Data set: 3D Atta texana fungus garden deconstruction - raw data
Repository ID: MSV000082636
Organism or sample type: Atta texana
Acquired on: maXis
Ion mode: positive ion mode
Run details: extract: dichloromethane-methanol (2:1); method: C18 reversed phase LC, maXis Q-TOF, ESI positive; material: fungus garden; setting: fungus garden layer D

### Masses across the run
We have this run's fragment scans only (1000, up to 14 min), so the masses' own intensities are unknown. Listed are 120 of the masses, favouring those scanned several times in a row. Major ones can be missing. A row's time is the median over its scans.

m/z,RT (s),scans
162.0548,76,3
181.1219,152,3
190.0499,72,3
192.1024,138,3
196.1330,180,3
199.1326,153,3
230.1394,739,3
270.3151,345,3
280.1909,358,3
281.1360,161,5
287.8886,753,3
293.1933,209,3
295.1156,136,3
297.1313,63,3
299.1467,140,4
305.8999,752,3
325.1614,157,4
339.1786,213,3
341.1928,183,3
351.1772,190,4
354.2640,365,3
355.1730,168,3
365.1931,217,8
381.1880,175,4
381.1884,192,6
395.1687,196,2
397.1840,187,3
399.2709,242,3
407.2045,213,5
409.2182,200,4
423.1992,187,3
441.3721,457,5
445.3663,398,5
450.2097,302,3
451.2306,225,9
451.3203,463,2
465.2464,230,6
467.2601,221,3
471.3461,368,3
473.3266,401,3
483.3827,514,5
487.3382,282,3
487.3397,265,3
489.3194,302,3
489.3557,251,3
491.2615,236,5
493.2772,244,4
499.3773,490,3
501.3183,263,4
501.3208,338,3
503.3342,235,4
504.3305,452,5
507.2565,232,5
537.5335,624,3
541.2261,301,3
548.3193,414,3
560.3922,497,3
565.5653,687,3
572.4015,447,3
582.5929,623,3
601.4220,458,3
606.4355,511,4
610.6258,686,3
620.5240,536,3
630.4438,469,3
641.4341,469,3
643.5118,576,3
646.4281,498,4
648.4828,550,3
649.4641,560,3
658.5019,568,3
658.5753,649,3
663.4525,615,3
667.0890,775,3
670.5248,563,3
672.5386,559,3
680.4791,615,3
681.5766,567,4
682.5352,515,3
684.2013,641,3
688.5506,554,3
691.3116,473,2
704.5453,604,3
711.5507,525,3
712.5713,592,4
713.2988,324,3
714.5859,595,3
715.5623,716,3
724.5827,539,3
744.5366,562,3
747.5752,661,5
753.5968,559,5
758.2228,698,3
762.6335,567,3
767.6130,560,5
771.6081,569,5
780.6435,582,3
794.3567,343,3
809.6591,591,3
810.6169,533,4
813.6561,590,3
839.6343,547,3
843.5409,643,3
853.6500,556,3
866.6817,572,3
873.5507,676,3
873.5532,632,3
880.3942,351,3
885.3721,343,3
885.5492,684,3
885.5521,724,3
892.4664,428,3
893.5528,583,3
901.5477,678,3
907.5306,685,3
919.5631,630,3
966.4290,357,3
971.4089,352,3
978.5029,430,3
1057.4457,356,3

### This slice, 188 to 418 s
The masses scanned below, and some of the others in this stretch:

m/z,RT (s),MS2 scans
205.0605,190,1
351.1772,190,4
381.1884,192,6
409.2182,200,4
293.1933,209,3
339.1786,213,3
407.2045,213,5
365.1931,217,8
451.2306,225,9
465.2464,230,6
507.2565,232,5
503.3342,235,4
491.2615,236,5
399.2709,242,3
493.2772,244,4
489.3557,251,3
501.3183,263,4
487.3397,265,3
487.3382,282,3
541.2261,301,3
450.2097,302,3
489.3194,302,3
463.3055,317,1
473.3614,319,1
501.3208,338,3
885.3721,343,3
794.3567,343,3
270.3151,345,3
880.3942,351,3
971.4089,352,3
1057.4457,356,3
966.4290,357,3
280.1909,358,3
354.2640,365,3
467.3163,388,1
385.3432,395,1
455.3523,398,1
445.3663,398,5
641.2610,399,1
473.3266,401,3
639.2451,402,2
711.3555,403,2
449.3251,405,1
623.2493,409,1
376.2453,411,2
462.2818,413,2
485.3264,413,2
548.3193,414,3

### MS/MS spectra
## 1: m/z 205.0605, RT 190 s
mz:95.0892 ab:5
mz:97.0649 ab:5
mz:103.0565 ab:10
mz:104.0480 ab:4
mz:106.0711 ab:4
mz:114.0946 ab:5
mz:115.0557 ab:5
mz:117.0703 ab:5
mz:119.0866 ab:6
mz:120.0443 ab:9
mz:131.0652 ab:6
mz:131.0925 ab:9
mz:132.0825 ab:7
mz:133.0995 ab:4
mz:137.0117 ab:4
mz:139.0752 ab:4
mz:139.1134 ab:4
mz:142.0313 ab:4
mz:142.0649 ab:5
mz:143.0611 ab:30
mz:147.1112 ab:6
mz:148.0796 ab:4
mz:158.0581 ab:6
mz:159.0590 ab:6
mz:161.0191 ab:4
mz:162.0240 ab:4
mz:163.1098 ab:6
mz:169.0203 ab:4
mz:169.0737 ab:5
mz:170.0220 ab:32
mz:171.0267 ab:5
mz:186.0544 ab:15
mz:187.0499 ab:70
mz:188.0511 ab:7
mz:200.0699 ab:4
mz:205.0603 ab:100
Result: C10H9N2O3+; most likely C10H8N2O3 as [M+H]+. No structure assigned.
Assigned peaks:
117.0703 C9H9+ (CN2O3 lost)
120.0443 C7H6NO+ (C3H3NO2 lost)
143.0611 C9H7N2+ (CH2O3 lost)
187.0499 C10H7N2O2+ (H2O lost)
205.0603 C10H9N2O3+ (precursor)

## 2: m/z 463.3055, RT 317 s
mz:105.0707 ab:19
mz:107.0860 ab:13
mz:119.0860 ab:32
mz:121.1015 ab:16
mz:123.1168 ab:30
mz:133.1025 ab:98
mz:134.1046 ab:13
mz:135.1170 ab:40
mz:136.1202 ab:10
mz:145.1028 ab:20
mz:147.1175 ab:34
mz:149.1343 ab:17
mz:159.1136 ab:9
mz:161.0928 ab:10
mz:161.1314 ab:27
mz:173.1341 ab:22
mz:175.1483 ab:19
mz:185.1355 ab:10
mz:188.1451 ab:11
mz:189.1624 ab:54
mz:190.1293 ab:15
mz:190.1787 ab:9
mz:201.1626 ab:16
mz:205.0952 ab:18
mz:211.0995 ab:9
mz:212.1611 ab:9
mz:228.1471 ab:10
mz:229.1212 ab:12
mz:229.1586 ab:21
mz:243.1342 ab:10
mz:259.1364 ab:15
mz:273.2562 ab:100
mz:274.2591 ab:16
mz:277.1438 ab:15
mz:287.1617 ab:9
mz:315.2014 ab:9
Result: Ion formula C27H43O6+; adduct and structure open.
Assigned peaks:
105.0707 C8H9+
107.0860 C8H11+
119.0860 C9H11+
121.1015 C9H13+
123.1168 C9H15+
135.1170 C10H15+
147.1175 C11H15+
161.1314 C12H17+
175.1483 C13H19+
201.1626 C15H21+
229.1212 C15H17O2+
229.1586 C16H21O+
273.2562 C20H33+ (C7H10O6 lost)
277.1438 C16H21O4+ (C11H22O2 lost)

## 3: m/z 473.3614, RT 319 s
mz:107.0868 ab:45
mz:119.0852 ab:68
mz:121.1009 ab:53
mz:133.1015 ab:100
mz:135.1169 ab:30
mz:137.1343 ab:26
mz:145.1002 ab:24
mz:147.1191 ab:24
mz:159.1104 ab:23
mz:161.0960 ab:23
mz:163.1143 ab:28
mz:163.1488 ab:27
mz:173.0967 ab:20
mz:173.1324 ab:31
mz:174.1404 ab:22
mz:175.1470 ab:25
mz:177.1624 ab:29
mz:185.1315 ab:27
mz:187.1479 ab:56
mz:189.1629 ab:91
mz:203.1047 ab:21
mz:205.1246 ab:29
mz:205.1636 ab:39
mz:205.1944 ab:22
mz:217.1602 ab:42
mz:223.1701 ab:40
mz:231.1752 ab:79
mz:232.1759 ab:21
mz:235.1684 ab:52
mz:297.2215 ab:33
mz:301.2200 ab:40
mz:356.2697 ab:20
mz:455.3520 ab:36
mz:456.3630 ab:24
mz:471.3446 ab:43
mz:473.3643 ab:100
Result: Ion formula C30H49O4+; adduct and structure open.
Assigned peaks:
119.0852 C9H11+
121.1009 C9H13+
133.1015 C10H13+
135.1169 C10H15+
145.1002 C11H13+
161.0960 C11H13O+
163.1488 C12H19+
173.0967 C12H13O+
173.1324 C13H17+
174.1404 C13H18+•
185.1315 C14H17+
187.1479 C14H19+
189.1629 C14H21+
205.1944 C15H25+
223.1701 C14H23O2+
231.1752 C16H23O+
235.1684 C15H23O2+
297.2215 C21H29O+ (C9H20O3 lost)
356.2697 C24H36O2+•
455.3520 C30H47O3+ (H2O lost)
473.3643 C30H49O4+ (precursor)

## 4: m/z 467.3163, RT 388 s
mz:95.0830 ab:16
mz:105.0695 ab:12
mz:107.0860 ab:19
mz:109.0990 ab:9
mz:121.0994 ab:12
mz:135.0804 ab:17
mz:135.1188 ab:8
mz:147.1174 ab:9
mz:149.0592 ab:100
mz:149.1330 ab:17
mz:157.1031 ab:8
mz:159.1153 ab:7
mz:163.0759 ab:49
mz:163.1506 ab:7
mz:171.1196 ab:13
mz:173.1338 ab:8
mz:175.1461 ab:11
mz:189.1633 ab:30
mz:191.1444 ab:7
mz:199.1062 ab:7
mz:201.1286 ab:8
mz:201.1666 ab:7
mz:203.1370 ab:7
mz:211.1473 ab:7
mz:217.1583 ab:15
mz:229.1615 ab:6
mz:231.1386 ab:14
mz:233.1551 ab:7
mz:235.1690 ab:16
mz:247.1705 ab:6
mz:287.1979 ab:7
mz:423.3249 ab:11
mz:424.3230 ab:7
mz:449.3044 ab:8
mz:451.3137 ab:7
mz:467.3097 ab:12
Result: Ion formula C30H43O4+; adduct and structure open.
Assigned peaks:
105.0695 C8H9+
107.0860 C8H11+
135.0804 C9H11O+
147.1174 C11H15+
149.0592 C9H9O2+
149.1330 C11H17+
163.0759 C10H11O2+
189.1633 C14H21+
211.1473 C16H19+
217.1583 C15H21O+
231.1386 C15H19O2+
235.1690 C15H23O2+
423.3249 C29H43O2+ (CO2 lost)
449.3044 C30H41O3+ (H2O lost)
467.3097 C30H43O4+ (precursor)

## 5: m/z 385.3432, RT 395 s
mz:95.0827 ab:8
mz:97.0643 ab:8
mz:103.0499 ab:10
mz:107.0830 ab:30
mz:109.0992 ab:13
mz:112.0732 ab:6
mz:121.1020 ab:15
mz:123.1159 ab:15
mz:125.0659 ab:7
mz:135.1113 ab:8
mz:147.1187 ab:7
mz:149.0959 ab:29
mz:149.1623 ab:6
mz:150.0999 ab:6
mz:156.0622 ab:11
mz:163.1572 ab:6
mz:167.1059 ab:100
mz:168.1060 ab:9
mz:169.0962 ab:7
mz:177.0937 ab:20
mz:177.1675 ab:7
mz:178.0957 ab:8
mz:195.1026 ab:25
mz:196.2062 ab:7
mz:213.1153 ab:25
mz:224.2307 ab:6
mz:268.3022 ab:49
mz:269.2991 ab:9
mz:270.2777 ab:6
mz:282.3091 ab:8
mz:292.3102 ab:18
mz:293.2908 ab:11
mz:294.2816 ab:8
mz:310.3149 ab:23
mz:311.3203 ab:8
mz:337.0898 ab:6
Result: Best ion formula, uncertain: C22H45N2O3+. This scan alone may not settle the call.

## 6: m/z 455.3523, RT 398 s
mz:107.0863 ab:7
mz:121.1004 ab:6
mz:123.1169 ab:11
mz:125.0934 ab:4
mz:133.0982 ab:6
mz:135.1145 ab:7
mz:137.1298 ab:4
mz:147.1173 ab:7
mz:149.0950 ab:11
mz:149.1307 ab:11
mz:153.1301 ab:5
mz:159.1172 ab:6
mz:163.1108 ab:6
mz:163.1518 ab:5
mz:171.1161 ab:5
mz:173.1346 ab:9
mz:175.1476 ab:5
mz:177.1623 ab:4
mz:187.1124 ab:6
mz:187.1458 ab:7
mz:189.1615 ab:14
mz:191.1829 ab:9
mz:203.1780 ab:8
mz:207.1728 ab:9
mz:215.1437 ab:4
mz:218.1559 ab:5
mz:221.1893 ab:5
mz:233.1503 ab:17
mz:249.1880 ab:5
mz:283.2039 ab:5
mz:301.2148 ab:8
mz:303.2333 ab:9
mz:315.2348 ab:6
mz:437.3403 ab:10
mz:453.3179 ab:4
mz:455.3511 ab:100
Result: C30H47O3+; most likely C30H46O3 as [M+H]+. No structure assigned.

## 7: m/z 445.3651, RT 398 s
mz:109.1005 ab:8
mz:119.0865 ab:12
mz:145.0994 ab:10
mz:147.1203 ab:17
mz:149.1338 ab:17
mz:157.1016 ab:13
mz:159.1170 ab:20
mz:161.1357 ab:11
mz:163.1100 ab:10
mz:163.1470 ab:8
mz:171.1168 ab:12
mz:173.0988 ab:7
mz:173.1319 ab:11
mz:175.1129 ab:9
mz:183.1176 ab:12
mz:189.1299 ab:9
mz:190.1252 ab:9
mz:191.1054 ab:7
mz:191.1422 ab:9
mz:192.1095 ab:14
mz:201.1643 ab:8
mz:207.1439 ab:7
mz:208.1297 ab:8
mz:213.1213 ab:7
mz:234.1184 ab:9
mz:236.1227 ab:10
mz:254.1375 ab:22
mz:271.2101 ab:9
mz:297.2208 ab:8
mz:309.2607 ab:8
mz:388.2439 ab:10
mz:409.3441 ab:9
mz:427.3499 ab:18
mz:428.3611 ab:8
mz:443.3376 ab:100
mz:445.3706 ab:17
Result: Best ion formula, uncertain: C29H49O3+. This scan alone may not settle the call. Some main peaks are unassigned, so the spectrum may be mixed.

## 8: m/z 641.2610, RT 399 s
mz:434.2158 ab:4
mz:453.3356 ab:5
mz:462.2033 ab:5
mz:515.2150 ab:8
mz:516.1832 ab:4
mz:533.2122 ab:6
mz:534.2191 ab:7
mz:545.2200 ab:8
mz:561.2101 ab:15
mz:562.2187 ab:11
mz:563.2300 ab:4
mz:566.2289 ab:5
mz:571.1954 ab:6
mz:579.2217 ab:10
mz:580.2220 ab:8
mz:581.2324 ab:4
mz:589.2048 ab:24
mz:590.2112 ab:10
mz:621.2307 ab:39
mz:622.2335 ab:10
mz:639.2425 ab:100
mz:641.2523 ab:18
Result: Best ion formula, uncertain: C35H37N4O8+.

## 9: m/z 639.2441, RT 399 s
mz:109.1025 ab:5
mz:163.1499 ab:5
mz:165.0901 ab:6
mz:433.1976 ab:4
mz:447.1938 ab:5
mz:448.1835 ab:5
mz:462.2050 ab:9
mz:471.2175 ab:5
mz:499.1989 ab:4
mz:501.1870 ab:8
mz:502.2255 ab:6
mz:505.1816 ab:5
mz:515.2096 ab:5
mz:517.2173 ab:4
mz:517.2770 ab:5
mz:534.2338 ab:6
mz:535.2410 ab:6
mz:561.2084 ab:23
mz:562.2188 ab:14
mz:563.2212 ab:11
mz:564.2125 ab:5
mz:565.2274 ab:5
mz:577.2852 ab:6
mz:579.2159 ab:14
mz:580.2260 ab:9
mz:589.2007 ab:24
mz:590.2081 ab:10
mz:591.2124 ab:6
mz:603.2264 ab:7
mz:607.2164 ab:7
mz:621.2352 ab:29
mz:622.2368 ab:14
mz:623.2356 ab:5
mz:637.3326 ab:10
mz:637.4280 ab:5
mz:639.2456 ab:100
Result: Ion formula C35H35N4O8+; adduct and structure open.

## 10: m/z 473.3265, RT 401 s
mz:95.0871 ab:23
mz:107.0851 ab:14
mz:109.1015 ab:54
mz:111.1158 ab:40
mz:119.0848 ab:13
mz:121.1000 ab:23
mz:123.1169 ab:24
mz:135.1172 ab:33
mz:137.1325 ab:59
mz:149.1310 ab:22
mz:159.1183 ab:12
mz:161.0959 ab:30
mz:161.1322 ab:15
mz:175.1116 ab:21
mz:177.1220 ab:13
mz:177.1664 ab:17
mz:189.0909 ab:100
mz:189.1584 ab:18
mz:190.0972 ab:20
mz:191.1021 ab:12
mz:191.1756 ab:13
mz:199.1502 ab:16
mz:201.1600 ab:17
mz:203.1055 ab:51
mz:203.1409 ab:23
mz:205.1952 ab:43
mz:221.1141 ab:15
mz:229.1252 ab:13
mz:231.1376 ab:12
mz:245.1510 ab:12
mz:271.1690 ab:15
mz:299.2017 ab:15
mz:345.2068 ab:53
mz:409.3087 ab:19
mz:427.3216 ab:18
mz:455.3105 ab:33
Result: Best ion formula, uncertain: C29H45O5+.
Assigned peaks:
107.0851 C8H11+
109.1015 C8H13+
111.1158 C8H15+
119.0848 C9H11+
123.1169 C9H15+
135.1172 C10H15+
137.1325 C10H17+
161.0959 C11H13O+
161.1322 C12H17+
175.1116 C12H15O+
189.0909 C12H13O2+
203.1055 C13H15O2+
205.1952 C15H25+
231.1376 C15H19O2+
271.1690 C18H23O2+
299.2017 C20H27O2+ (C9H18O3 lost)
345.2068 C21H29O4+ (C8H16O lost)
409.3087 C28H41O2+ (CH2O2 + H2O lost)
427.3216 C28H43O3+ (CH2O2 lost)

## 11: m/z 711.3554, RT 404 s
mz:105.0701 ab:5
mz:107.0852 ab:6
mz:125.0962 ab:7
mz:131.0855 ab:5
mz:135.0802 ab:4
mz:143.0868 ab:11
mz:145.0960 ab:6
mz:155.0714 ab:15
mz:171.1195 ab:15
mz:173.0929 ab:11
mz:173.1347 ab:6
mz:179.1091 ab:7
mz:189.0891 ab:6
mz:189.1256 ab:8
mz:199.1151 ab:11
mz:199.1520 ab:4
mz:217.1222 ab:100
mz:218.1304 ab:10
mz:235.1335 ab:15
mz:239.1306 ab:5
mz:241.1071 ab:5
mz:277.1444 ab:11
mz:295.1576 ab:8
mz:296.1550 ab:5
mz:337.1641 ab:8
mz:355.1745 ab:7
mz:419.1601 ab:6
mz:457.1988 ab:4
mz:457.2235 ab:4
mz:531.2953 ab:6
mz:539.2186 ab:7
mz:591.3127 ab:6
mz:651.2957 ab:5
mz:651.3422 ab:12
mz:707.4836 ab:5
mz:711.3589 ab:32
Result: Fragments with one fitting formula: 131.0855 C10H11+, 125.0962 C8H13O+, 107.0852 C8H11+, 105.0701 C8H9+.

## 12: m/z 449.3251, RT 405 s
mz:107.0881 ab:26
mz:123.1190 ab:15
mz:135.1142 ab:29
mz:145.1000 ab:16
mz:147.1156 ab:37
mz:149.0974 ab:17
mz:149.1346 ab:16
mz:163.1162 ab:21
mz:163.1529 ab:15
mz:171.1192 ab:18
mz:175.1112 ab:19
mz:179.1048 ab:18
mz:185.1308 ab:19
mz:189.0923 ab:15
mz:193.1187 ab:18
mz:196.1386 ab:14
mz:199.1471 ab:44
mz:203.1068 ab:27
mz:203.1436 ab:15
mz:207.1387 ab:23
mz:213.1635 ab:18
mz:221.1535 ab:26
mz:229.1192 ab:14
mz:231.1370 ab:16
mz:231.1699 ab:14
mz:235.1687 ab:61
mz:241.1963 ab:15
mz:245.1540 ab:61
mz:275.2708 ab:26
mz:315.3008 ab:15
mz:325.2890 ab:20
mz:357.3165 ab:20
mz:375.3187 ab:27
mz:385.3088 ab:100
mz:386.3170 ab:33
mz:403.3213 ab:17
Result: Best ion formula, uncertain: C27H45O5+.
Assigned peaks:
175.1112 C12H15O+
199.1471 C15H19+
203.1068 C13H15O2+
203.1436 C14H19O+
207.1387 C13H19O2+
213.1635 C16H21+
221.1535 C14H21O2+
231.1370 C15H19O2+
235.1687 C15H23O2+
245.1540 C16H21O2+
325.2890 C24H37+ (C3H8O5 lost)
357.3165 C25H41O+ (C2H4O4 lost)
385.3088 C26H41O2+ (CH2O2 + H2O lost)
386.3170 C26H42O2+•
403.3213 C26H43O3+ (CH2O2 lost)

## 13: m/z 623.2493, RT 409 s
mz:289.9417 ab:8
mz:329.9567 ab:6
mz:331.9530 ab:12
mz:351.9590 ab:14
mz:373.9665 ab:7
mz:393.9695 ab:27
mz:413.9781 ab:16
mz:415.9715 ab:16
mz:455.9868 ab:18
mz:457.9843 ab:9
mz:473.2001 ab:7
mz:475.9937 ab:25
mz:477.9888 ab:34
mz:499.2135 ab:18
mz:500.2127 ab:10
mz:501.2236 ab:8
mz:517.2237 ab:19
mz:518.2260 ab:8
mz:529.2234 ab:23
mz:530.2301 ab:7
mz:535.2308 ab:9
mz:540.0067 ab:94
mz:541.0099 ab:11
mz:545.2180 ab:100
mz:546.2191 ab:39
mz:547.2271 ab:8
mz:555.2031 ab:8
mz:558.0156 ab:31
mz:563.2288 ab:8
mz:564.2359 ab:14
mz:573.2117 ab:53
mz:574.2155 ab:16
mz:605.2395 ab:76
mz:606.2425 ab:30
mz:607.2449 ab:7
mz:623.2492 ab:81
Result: C35H35N4O7+; most likely C35H34N4O7 as [M+H]+. No structure assigned.

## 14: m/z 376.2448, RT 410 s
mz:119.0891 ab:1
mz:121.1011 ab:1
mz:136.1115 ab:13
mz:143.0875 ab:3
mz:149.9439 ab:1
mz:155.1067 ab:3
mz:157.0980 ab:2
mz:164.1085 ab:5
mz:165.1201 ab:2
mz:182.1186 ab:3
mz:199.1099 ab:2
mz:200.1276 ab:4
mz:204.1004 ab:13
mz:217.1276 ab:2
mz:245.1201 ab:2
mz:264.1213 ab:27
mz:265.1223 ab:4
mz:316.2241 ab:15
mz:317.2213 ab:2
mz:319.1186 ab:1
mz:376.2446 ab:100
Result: Best ion formula, uncertain: C20H35NNaO4+.
Assigned peaks:
121.1011 C9H13+
136.1115 C9H14N+
155.1067 C9H15O2+
199.1099 C12H16NaO+ (C8H19NO3 lost)
200.1276 C10H18NO3+ (C10H17NaO lost)
204.1004 C10H15NNaO2+ (C10H20O2 lost)
264.1213 C12H19NNaO4+ (C8H16 lost)
316.2241 C18H31NNaO2+ (C2H4O2 lost)
376.2446 C20H35NNaO4+ (precursor)

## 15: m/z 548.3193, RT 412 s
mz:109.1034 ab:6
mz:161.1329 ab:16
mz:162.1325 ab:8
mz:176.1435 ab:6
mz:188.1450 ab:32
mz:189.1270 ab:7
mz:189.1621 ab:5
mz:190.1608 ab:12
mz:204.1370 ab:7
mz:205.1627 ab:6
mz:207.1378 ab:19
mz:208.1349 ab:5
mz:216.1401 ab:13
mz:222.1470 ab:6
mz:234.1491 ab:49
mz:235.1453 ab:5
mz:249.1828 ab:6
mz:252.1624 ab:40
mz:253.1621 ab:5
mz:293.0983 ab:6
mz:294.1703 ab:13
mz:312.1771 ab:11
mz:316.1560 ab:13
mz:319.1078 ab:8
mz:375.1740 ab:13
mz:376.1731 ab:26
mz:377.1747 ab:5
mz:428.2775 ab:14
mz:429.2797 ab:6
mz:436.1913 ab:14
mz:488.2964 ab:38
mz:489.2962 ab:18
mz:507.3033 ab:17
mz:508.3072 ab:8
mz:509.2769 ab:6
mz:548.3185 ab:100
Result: Fragments with one fitting formula: 161.1329 C12H17+.

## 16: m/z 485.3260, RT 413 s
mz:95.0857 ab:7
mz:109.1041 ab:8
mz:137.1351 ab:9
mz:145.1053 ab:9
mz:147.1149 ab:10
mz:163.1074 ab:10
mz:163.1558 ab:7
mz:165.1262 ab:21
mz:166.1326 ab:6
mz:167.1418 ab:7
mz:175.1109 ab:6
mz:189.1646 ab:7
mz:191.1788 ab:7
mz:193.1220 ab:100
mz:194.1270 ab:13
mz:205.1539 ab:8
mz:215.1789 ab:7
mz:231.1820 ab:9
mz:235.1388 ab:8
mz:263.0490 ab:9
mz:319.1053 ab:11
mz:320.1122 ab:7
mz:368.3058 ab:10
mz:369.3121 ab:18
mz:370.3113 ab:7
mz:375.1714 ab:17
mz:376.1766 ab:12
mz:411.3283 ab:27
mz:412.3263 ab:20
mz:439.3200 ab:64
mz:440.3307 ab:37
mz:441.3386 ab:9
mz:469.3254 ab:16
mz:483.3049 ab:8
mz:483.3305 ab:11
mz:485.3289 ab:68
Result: Mass differences fit CH2O2 to 439.3200. Fragments with one fitting formula: 163.1558 C6H19N4O+, 163.1074 C6H15N2O3+, 95.0857 C7H11+.

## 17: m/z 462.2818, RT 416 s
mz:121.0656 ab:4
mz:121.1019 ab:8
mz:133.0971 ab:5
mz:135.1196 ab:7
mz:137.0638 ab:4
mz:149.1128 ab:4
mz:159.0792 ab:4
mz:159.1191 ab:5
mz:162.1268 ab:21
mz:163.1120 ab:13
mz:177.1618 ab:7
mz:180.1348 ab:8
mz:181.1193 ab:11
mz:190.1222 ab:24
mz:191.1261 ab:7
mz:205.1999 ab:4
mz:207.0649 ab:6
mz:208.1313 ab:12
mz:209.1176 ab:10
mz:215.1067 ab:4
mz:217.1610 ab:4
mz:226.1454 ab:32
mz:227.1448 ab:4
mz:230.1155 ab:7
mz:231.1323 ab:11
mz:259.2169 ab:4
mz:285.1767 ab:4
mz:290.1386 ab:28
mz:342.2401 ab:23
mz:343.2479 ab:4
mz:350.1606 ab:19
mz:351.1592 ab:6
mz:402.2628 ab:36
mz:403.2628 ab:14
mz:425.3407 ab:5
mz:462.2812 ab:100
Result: C24H41NNaO6+; most likely C24H41NO6 as [M+Na]+. No structure assigned.
Assigned peaks:
121.0656 C8H9O+
121.1019 C9H13+
162.1268 C11H16N+
163.1120 C11H15O+
180.1348 C9H19NNaO+
181.1193 C9H18NaO2+
190.1222 C12H16NO+
207.0649 C11H11O4+
208.1313 C10H19NNaO2+
209.1176 C12H17O3+
215.1067 C14H15O2+
230.1155 C12H17NNaO2+
342.2401 C20H33NNaO2+ (C4H8O4 lost)
343.2479 C19H35O5+ (C5H6NNaO lost)
462.2812 C24H41NNaO6+ (precursor)

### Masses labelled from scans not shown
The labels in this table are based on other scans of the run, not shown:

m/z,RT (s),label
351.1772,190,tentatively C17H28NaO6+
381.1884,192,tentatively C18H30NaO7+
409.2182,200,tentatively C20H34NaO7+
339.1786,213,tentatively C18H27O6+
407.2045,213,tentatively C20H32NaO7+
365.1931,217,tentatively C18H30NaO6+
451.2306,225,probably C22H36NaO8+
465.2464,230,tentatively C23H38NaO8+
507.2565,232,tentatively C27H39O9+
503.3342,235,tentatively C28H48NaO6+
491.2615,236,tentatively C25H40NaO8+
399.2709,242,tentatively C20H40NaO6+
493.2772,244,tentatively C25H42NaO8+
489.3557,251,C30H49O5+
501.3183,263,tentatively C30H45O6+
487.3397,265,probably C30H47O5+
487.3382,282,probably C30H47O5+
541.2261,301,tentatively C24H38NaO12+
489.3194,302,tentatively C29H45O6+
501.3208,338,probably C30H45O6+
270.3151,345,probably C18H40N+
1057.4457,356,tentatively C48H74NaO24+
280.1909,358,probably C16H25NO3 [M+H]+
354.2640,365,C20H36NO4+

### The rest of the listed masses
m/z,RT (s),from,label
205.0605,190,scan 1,probably C10H8N2O3 [M+H]+
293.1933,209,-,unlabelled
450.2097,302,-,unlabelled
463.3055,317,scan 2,C27H43O6+
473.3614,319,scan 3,C30H49O4+
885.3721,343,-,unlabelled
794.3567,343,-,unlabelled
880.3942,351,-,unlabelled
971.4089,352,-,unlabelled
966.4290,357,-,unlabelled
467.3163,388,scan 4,C30H43O4+
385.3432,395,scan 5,tentatively C22H45N2O3+
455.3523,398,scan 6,probably C30H46O3 [M+H]+
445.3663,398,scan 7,tentatively C29H49O3+ (the spectrum may be mixed)
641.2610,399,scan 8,tentatively C35H37N4O8+
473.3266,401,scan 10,tentatively C29H45O5+
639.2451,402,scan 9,probably C35H35N4O8+
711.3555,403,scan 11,unlabelled
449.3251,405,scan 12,tentatively C27H45O5+
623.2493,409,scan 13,probably C35H34N4O7 [M+H]+
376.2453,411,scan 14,tentatively C20H35NNaO4+
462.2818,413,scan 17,probably C24H41NO6 [M+Na]+
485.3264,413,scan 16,unlabelled
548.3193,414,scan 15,unlabelled